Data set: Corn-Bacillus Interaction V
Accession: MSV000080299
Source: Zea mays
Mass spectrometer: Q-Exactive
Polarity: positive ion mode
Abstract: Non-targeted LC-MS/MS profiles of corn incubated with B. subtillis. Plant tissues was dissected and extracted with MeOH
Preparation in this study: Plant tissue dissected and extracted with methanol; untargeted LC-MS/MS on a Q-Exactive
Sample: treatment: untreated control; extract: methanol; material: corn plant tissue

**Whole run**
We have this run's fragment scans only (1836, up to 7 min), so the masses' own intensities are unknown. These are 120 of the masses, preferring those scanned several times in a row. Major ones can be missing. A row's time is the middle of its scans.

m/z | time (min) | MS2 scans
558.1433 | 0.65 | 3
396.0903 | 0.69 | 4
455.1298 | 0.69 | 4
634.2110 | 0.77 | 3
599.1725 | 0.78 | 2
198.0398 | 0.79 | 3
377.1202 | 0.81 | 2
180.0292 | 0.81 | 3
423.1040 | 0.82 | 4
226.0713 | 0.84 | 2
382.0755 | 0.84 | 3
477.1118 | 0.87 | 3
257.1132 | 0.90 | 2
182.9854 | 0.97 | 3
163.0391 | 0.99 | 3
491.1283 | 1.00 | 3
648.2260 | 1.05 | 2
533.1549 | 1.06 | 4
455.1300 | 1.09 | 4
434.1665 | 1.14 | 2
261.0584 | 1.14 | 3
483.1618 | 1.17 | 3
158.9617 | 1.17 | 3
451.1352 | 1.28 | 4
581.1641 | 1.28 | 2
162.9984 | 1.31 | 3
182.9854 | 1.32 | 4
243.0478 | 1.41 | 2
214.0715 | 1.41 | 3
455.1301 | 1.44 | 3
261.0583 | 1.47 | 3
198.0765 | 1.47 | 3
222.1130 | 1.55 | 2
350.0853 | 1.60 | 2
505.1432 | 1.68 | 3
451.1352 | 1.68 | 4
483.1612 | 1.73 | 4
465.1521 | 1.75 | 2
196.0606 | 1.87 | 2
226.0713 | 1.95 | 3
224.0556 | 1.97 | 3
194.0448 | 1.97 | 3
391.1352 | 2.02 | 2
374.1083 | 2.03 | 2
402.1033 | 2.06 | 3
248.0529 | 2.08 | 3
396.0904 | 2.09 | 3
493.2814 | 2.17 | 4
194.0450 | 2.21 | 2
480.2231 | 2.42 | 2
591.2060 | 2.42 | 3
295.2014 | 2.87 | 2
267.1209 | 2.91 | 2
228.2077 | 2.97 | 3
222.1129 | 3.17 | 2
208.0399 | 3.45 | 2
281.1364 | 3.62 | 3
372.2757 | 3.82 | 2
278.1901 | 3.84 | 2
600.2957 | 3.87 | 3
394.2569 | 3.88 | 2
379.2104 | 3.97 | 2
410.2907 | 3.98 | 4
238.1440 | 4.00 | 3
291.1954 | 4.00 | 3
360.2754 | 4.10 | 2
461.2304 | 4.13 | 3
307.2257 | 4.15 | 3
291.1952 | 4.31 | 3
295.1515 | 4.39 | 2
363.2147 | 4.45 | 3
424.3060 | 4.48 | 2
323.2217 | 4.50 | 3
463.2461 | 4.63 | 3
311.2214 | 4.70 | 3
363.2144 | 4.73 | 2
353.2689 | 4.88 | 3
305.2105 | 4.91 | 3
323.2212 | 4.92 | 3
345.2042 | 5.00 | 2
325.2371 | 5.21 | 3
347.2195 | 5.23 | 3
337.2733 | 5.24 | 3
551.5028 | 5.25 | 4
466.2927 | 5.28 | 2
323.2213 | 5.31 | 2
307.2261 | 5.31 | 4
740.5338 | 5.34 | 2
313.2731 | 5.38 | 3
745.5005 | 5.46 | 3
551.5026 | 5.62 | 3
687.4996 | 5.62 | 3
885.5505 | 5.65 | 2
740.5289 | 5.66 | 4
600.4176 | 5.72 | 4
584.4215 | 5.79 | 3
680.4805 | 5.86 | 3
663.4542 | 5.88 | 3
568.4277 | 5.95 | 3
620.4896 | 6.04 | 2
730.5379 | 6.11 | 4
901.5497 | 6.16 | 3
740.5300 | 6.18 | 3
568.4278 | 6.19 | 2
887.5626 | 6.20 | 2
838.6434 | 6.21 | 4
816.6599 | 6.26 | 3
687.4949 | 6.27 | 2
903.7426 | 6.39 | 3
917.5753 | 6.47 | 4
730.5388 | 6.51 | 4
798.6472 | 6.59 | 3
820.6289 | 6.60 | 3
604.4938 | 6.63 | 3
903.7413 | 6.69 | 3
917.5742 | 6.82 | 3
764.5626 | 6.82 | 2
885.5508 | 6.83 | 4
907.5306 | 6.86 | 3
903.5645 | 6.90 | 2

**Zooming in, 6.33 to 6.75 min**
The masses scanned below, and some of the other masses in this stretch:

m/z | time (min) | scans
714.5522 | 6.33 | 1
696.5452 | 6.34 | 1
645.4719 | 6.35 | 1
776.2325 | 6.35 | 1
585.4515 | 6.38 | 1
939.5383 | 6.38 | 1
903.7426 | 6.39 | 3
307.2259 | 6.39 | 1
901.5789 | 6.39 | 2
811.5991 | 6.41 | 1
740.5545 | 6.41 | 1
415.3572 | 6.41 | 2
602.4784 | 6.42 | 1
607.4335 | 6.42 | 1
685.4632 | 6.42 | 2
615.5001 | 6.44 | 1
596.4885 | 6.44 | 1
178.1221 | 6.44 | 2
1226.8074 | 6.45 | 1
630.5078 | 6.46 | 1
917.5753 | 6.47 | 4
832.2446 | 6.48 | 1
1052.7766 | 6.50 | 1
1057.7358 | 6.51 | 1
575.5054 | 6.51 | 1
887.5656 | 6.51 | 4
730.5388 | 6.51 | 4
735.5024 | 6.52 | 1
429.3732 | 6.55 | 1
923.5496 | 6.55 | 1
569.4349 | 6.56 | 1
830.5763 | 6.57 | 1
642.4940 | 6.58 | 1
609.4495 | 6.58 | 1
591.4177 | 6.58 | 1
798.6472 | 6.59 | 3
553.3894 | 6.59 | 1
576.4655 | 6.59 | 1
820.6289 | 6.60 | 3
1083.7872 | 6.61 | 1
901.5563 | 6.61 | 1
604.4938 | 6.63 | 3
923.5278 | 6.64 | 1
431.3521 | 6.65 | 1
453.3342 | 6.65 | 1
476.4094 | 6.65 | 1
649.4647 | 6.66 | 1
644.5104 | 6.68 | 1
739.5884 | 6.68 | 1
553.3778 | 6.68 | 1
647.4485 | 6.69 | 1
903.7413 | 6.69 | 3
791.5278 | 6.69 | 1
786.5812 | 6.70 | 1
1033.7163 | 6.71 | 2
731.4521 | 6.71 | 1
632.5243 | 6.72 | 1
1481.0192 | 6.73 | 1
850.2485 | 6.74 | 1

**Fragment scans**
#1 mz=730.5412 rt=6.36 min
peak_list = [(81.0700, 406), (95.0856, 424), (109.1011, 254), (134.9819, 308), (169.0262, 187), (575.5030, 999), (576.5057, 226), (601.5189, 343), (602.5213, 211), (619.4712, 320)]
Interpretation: Best ion formula, uncertain: C40H77NO8P+. This scan alone may not settle the call.
Peak assignments:
  m/z 619.4712 C34H68O7P+
  m/z 601.5189 C39H69O4+
  m/z 575.5030 C37H67O4+
  m/z 169.0262 C4H10O5P+
  m/z 109.1011 C8H13+
  m/z 95.0856 C7H11+
  m/z 81.0700 C6H9+

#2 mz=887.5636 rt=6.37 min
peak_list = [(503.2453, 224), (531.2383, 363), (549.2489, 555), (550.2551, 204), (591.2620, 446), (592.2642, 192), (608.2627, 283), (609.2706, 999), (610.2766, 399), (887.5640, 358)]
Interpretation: Best ion formula, uncertain: C55H75N4O6+. Likely class: Tetrapyrroles and derivatives. This scan alone may not settle the call.
Ranked candidates for C55H74N4O6 [M+H]+:
  Bacteriochlorophyll B, CC=C1c2cc3[nH]c4c(c3C)C(=O)C(C(=O)OC)c4c3nc(cc4[nH]c(cc(n2)C1C)c(C(C)=O)c4C)C(C)C3CCC(=O)OCC=C(C)CCCC(C)CCCC(C)CCCC(C)C, p=0.13
  C=Cc1c2[nH]c(c1C)C=C1NC(=C3c4[nH]c(c(C)c4C(=O)C3C(=O)OC)C=c3[nH]c(c(C=O)c3CC)=C2)C(CCC(=O)OCC=C(C)CCCC(C)CCCC(C)CCCC(C)C)C1C, p=0.03
  other, p=0.84
Peak assignments:
  m/z 887.5640 C55H75N4O6+ (precursor)
  m/z 609.2706 C35H37N4O6+
  m/z 608.2627 C35H36N4O6+•
  m/z 591.2620 C35H35N4O5+
  m/z 549.2489 C33H33N4O4+
  m/z 531.2383 C33H31N4O3+

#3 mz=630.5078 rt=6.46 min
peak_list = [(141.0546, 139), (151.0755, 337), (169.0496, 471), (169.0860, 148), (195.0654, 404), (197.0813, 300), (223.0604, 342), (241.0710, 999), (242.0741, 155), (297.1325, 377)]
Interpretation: Best ion formula, uncertain: C39H68NO5+. This scan alone may not settle the call.
Peak assignments:
  m/z 223.0604 C11H11O5+
  m/z 197.0813 C10H13O4+
  m/z 195.0654 C10H11O4+
  m/z 169.0860 C9H13O3+
  m/z 169.0496 C8H9O4+
  m/z 151.0755 C9H11O2+
  m/z 141.0546 C7H9O3+

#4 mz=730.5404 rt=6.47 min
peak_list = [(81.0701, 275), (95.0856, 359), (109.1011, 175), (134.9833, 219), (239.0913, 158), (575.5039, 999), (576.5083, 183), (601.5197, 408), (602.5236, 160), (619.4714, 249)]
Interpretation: [M+H]+ of C40H76NO8P; a weak lead is PE-NMe(16:1(9Z)/18:1(11Z)), CCCCCCC=CCCCCCCCCCC(=O)OC(COC(=O)CCCCCCCC=CCCCCCC)COP(=O)(O)OCCNC or something close to it. This scan alone may not settle the call.
Peak assignments:
  m/z 619.4714 C34H68O7P+
  m/z 601.5197 C39H69O4+
  m/z 575.5039 C37H67O4+
  m/z 239.0913 C12H15O5+
  m/z 134.9833 C3H4O4P+
  m/z 109.1011 C8H13+
  m/z 95.0856 C7H11+
  m/z 81.0701 C6H9+

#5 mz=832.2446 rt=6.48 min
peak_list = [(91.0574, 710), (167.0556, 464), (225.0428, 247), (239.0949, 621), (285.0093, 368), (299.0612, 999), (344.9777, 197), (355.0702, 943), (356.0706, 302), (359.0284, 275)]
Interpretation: Reads as siloxane background ion.

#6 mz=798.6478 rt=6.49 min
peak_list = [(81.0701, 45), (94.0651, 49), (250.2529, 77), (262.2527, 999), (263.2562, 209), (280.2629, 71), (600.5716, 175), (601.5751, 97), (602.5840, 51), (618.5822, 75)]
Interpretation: Tentatively the lipid HexCer 40:2;O3 (C46H87NO9, [M+H]+).
Peak assignments:
  m/z 618.5822 C40H76NO3+
  m/z 602.5840 C40H76NO2+
  m/z 600.5716 C40H74NO2+
  m/z 280.2629 C18H34NO+
  m/z 262.2527 C18H32N+
  m/z 250.2529 C17H32N+
  m/z 94.0651 C6H8N+
  m/z 81.0701 C6H9+

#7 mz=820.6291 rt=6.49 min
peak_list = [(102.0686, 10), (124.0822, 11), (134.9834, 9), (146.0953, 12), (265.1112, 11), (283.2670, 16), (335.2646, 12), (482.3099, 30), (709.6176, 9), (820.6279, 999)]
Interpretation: Appears at about the same time as scan 6, and together they fit one molecule, C46H87NO9, as [M+H]+ there and [M+Na]+ here. Probably HexCer 40:2;O3, C46H87NO9, as [M+Na]+. Another ion of the same compound would help confirm this.
Peak assignments:
  m/z 820.6279 C46H87NNaO9+ (precursor)
  m/z 265.1112 C17H15NO2+•
  m/z 146.0953 C8H13NNa+

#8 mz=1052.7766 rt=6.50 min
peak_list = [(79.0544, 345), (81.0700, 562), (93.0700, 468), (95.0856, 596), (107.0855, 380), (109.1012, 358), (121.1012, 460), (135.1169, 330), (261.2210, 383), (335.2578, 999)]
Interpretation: Low-mass fragments fit 135.1169 C10H15+, 121.1012 C9H13+, 109.1012 C8H13+, 107.0855 C8H11+, 95.0856 C7H11+, 93.0700 C7H9+, 81.0700 C6H9+, 79.0544 C6H7+.

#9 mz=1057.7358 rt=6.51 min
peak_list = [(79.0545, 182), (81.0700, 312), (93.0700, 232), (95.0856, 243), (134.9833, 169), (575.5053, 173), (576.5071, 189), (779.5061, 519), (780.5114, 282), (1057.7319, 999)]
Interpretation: Low-mass fragments fit 95.0856 C7H11+, 93.0700 C7H9+, 81.0700 C6H9+, 79.0545 C6H7+.

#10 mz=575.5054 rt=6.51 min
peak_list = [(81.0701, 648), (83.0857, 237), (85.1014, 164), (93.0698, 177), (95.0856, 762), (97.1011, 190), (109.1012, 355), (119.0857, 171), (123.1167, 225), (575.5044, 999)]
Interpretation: Candidate ion formulas, none certain: C37H67O4+ 0.54. Top candidate: [M+H]+ of C37H66O4. Assuming C37H67O4+: assigned product ions: 123.1167 C9H15+, 119.0857 C9H11+, 109.1012 C8H13+, 97.1011 C7H13+, 95.0856 C7H11+, 93.0698 C7H9+, 85.1014 C6H13+, 83.0857 C6H11+, 81.0701 C6H9+.

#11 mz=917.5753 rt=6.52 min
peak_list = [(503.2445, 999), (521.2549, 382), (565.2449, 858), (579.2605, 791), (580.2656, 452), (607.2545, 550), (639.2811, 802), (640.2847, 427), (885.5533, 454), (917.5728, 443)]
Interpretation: Losses from the precursor: CH4O to 885.5533.

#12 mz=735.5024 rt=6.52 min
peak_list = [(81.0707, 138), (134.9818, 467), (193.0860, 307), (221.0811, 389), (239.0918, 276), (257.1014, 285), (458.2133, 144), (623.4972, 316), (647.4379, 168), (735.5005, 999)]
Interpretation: Low-mass fragments fit 81.0707 C6H9+.

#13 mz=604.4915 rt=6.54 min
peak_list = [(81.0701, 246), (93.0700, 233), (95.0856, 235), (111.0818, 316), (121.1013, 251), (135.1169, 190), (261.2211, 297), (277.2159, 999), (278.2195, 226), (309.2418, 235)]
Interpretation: C37H66NO5+; most likely C37H62O5 as [M+NH4]+. No structure assigned. This scan alone may not settle the call.
Peak assignments:
  m/z 309.2418 C19H33O3+
  m/z 277.2159 C18H29O2+
  m/z 261.2211 C18H29O+
  m/z 135.1169 C10H15+
  m/z 121.1013 C9H13+
  m/z 95.0856 C7H11+
  m/z 93.0700 C7H9+
  m/z 81.0701 C6H9+

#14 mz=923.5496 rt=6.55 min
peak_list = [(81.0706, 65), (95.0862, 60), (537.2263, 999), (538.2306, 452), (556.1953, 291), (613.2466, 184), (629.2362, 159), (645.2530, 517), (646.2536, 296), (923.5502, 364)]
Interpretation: Low-mass fragments fit 95.0862 C7H11+, 81.0706 C6H9+.

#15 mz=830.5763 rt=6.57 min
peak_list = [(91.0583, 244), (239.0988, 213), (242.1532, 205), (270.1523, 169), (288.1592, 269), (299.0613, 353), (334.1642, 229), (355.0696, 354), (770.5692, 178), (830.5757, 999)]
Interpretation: Unknown.

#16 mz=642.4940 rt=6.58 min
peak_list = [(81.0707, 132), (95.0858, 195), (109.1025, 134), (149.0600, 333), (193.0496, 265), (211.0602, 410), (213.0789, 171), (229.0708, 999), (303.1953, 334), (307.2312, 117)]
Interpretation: C36H68NO8+; most likely C36H64O8 as [M+NH4]+. No structure assigned. This scan alone may not settle the call.
Peak assignments:
  m/z 307.2312 C22H29N+•
  m/z 303.1953 C19H27O3+
  m/z 229.0708 C10H13O6+
  m/z 213.0789 C13H11NO2+•
  m/z 211.0602 C10H11O5+
  m/z 193.0496 C10H9O4+
  m/z 149.0600 C9H9O2+
  m/z 95.0858 C7H11+
  m/z 81.0707 C6H9+

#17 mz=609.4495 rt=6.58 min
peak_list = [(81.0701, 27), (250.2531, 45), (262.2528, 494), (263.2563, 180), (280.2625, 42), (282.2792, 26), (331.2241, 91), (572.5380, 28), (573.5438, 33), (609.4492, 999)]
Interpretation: Elutes with scan 13, and the two masses fit one molecule, C37H62O5, as [M+NH4]+ there and [M+Na]+ here. So this ion is probably C37H62NaO5+.

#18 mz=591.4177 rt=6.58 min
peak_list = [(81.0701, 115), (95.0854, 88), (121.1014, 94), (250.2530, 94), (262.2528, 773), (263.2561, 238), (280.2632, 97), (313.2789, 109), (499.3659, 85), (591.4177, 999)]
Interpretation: The ion is C40H56NaO2+. Another ion of the same compound would help confirm this. Some main peaks are unassigned, so the spectrum may be mixed.

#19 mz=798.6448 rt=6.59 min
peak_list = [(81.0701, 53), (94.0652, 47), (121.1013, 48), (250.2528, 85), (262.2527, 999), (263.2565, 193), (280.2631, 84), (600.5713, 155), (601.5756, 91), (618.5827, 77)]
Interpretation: Comes out with scan 7, and the two masses fit one molecule, C46H87NO9, as [M+Na]+ there and [M+H]+ here. Tentatively the lipid HexCer 40:2;O3 (C46H87NO9, [M+H]+).
Peak assignments:
  m/z 618.5827 C40H76NO3+
  m/z 601.5756 C37H77O5+
  m/z 600.5713 C40H74NO2+
  m/z 280.2631 C18H34NO+
  m/z 262.2527 C18H32N+
  m/z 250.2528 C17H32N+
  m/z 121.1013 C9H13+
  m/z 94.0652 C6H8N+
  m/z 81.0701 C6H9+

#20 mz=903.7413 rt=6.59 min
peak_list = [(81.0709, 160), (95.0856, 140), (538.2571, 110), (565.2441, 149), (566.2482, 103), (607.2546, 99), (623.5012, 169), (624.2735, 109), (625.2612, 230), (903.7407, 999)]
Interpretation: Best ion formula, uncertain: C57H100NaO6+.

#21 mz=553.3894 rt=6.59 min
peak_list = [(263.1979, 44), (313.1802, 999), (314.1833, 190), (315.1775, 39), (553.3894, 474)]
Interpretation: C30H58NaO5S+; most likely C30H58O5S as [M+Na]+. No structure assigned.
Ranked candidates for C30H58O5S [M+Na]+:
  Didodecyl 3,3'-sulphinylbispropionate, CCCCCCCCCCCCOC(=O)CC[S+]([O-])CCC(=O)OCCCCCCCCCCCC, p=0.37
  other, p=0.63
Peak assignments:
  m/z 553.3894 C30H58NaO5S+ (precursor)
  m/z 313.1802 C15H30NaO3S+
  m/z 263.1979 C15H28NaO2+

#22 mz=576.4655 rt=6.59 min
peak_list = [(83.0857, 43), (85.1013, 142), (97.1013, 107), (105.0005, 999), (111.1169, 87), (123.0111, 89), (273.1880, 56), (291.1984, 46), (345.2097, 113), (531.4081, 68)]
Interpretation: C32H66NO5S+; most likely C32H62O5S as [M+NH4]+. No structure assigned.
Ranked candidates for C32H62O5S [M+NH4]+:
  CCCCCCCCCCCCCCOC(=O)CCS(=O)CCC(=O)OCCCCCCCCCCCC (in silico), p=0.19
  other, p=0.81
Peak assignments:
  m/z 531.4081 C30H59O5S+
  m/z 291.1984 C15H31O3S+
  m/z 273.1880 C15H29O2S+
  m/z 123.0111 C3H7O3S+
  m/z 111.1169 C8H15+
  m/z 105.0005 C3H5O2S+
  m/z 97.1013 C7H13+
  m/z 85.1013 C6H13+
  m/z 83.0857 C6H11+

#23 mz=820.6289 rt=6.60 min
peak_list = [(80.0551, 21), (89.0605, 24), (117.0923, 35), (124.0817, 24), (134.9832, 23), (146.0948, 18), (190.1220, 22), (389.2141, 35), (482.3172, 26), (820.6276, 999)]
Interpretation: Elutes with scan 6, and together they fit one molecule, C46H87NO9, as [M+H]+ there and [M+Na]+ here. Probably HexCer 40:2;O3, C46H87NO9, as [M+Na]+. Another ion of the same compound would help confirm this.
Peak assignments:
  m/z 820.6276 C46H87NNaO9+ (precursor)
  m/z 190.1220 C12H16NO+
  m/z 146.0948 C8H13NNa+

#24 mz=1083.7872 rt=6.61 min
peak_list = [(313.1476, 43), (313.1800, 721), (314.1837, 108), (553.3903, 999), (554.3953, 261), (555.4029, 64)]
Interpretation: Appears at about the same time as scan 21, and the two masses fit one molecule, C30H58O5S, as [M+Na]+ there and [2M+Na]+ here. That would make the ion C60H116NaO10S2+.

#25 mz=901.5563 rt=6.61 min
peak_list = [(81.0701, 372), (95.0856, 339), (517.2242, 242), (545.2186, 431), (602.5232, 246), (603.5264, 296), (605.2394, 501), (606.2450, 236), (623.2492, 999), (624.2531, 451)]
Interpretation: Low-mass fragments fit 95.0856 C7H11+, 81.0701 C6H9+.

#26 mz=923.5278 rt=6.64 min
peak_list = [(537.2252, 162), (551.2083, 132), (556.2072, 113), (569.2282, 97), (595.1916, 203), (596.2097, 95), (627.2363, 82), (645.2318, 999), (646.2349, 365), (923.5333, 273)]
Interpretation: C55H72N4NaO7+; most likely C55H72N4O7 as [M+Na]+. No structure assigned. Another ion of the same compound would help confirm this.
Peak assignments:
  m/z 923.5333 C55H72N4NaO7+ (precursor)
  m/z 595.1916 C34H28N4NaO5+

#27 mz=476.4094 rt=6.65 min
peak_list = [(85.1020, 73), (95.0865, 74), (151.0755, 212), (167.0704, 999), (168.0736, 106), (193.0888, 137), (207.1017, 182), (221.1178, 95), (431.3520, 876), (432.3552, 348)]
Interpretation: Best ion formula, uncertain: C30H54NO3+. The call may need more than this one scan.
Peak assignments:
  m/z 431.3520 C28H47O3+
  m/z 221.1178 C13H17O3+
  m/z 207.1017 C12H15O3+
  m/z 167.0704 C9H11O3+
  m/z 151.0755 C9H11O2+
  m/z 95.0865 C7H11+
  m/z 85.1020 C6H13+

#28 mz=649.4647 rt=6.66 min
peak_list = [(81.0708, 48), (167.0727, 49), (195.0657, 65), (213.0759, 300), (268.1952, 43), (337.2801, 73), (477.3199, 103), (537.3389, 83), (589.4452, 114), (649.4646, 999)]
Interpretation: C36H66NaO8+; most likely C36H66O8 as [M+Na]+. No structure assigned. This scan alone may not settle the call.
Peak assignments:
  m/z 649.4646 C36H66NaO8+ (precursor)
  m/z 589.4452 C34H62NaO6+
  m/z 537.3389 C28H50NaO8+
  m/z 477.3199 C26H46NaO6+
  m/z 213.0759 C10H13O5+
  m/z 195.0657 C10H11O4+
  m/z 81.0708 C6H9+

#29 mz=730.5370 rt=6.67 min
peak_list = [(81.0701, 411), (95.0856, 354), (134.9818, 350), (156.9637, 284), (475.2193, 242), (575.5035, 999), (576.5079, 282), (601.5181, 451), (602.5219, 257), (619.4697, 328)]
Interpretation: Best ion formula, uncertain: C40H77NO8P+. This scan alone may not settle the call.
Peak assignments:
  m/z 619.4697 C34H68O7P+
  m/z 601.5181 C39H69O4+
  m/z 575.5035 C37H67O4+
  m/z 95.0856 C7H11+
  m/z 81.0701 C6H9+

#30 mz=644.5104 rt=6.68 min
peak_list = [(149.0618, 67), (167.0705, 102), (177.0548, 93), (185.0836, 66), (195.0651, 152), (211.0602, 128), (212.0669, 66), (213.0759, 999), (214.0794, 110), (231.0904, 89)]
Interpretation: Elutes with scan 28, and the two masses fit one molecule, C36H66O8, as [M+Na]+ there and [M+NH4]+ here. That would make the ion C36H70NO8+.
Peak assignments:
  m/z 213.0759 C10H13O5+
  m/z 211.0602 C10H11O5+
  m/z 195.0651 C10H11O4+
  m/z 177.0548 C10H9O3+
  m/z 167.0705 C9H11O3+

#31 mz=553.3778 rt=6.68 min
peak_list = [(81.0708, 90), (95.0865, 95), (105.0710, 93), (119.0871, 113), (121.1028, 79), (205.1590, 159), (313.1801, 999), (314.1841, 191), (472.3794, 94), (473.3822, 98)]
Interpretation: Low-mass fragments fit 105.0710 C8H9+, 95.0865 C7H11+, 81.0708 C6H9+.

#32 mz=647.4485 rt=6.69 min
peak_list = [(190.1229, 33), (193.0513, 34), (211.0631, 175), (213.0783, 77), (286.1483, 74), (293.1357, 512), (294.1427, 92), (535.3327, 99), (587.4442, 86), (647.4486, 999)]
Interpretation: C36H64NaO8+; most likely C36H64O8 as [M+Na]+. No structure assigned. This scan alone may not settle the call.
Peak assignments:
  m/z 647.4486 C36H64NaO8+ (precursor)
  m/z 293.1357 C14H22NaO5+

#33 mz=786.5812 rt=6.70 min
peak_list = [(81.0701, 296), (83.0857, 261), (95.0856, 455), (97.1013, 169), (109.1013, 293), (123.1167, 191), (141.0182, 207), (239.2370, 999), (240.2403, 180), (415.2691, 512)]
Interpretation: Low-mass fragments fit 123.1167 C9H15+, 109.1013 C8H13+, 97.1013 C7H13+, 95.0856 C7H11+, 83.0857 C6H11+, 81.0701 C6H9+.

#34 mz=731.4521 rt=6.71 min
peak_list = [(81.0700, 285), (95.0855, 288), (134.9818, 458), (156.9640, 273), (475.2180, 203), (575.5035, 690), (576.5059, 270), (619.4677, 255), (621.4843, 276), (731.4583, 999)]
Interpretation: Low-mass fragments fit 95.0855 C7H11+, 81.0700 C6H9+.

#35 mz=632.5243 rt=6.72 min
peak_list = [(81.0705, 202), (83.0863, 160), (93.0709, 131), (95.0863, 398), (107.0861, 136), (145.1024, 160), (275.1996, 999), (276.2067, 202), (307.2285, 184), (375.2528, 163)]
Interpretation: Best ion formula, uncertain: C39H70NO5+.
Peak assignments:
  m/z 375.2528 C23H35O4+
  m/z 307.2285 C19H31O3+
  m/z 276.2067 C18H28O2+•
  m/z 275.1996 C18H27O2+
  m/z 145.1024 C11H13+
  m/z 107.0861 C8H11+
  m/z 95.0863 C7H11+
  m/z 93.0709 C7H9+
  m/z 83.0863 C6H11+
  m/z 81.0705 C6H9+

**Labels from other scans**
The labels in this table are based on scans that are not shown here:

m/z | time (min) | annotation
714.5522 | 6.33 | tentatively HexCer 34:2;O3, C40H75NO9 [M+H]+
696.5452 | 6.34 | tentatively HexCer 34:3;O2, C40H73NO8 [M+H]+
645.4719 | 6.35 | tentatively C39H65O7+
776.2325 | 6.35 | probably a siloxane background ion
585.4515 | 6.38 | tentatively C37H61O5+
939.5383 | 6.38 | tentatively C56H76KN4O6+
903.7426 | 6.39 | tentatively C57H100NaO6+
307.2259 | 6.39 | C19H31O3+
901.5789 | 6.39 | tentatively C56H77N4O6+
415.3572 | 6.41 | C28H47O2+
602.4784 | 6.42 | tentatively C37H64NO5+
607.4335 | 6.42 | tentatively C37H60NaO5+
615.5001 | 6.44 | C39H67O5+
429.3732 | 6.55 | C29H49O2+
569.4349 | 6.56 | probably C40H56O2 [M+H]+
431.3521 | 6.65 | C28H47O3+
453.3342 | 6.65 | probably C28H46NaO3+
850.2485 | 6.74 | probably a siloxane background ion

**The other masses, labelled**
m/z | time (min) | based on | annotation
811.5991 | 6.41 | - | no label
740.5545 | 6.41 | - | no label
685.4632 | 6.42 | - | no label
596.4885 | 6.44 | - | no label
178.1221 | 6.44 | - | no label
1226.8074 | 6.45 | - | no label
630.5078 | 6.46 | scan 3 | tentatively C39H68NO5+
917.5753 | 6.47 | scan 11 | no label
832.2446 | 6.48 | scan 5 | probably a siloxane background ion
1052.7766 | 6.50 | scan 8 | no label
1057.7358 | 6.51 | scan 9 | no label
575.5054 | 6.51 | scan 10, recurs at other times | no label (perhaps background, or a peak's tail)
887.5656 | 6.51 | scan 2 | tentatively C55H75N4O6+
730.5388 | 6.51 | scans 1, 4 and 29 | tentatively PE-NMe(16:1(9Z)/18:1(11Z)) or an isomer, C40H76NO8P [M+H]+
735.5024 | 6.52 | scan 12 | no label
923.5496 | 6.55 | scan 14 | no label
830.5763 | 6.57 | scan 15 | no label
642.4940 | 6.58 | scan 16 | probably C36H64O8 [M+NH4]+
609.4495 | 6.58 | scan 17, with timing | probably [M+Na]+ of the molecule that gives 604.4938 (C37H62O5)
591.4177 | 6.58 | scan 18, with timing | probably [M+Na]+ of the molecule that gives 569.4349 (C40H56O2)
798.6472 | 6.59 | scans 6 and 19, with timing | probably [M+H]+ of the molecule that gives 820.6289 (likely HexCer 40:2;O3)
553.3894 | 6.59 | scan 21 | probably C30H58O5S [M+Na]+
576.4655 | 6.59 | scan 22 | probably C32H62O5S [M+NH4]+
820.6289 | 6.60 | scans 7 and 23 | likely HexCer 40:2;O3, C46H87NO9 [M+Na]+
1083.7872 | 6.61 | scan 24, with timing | probably [2M+Na]+ of the molecule that gives 553.3894 (C30H58O5S)
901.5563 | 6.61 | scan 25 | no label
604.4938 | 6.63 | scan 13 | probably C37H62O5 [M+NH4]+
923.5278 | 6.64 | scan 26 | probably C55H72N4O7 [M+Na]+
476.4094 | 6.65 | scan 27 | tentatively C30H54NO3+
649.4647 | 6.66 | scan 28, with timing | probably [M+Na]+ of the molecule that gives 644.5104 (C36H66O8)
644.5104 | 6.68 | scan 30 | probably C36H66O8 [M+NH4]+
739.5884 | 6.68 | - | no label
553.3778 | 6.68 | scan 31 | no label
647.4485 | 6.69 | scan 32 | probably C36H64O8 [M+Na]+
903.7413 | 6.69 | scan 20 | tentatively C57H100NaO6+
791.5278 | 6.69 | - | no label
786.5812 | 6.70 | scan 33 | no label
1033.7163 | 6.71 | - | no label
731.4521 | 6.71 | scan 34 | no label
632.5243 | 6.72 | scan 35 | tentatively C39H70NO5+
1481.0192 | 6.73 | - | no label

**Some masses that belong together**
- At 6.56 min, 2 masses probably come from one molecule, C40H56O2: 569.4349 [M+H]+ and 591.4177 [M+Na]+.
- At 6.59 min, 2 masses probably come from one molecule, C30H58O5S: 553.3894 [M+Na]+ and 1083.7872 [2M+Na]+.
- At 6.60 min, 2 masses probably come from one molecule, likely HexCer 40:2;O3 (C46H87NO9): 820.6289 [M+Na]+ and 798.6472 [M+H]+.
- At 6.63 min, 2 masses probably come from one molecule, C37H62O5: 604.4938 [M+NH4]+ and 609.4495 [M+Na]+.
- At 6.68 min, 2 masses probably come from one molecule, C36H66O8: 644.5104 [M+NH4]+ and 649.4647 [M+Na]+.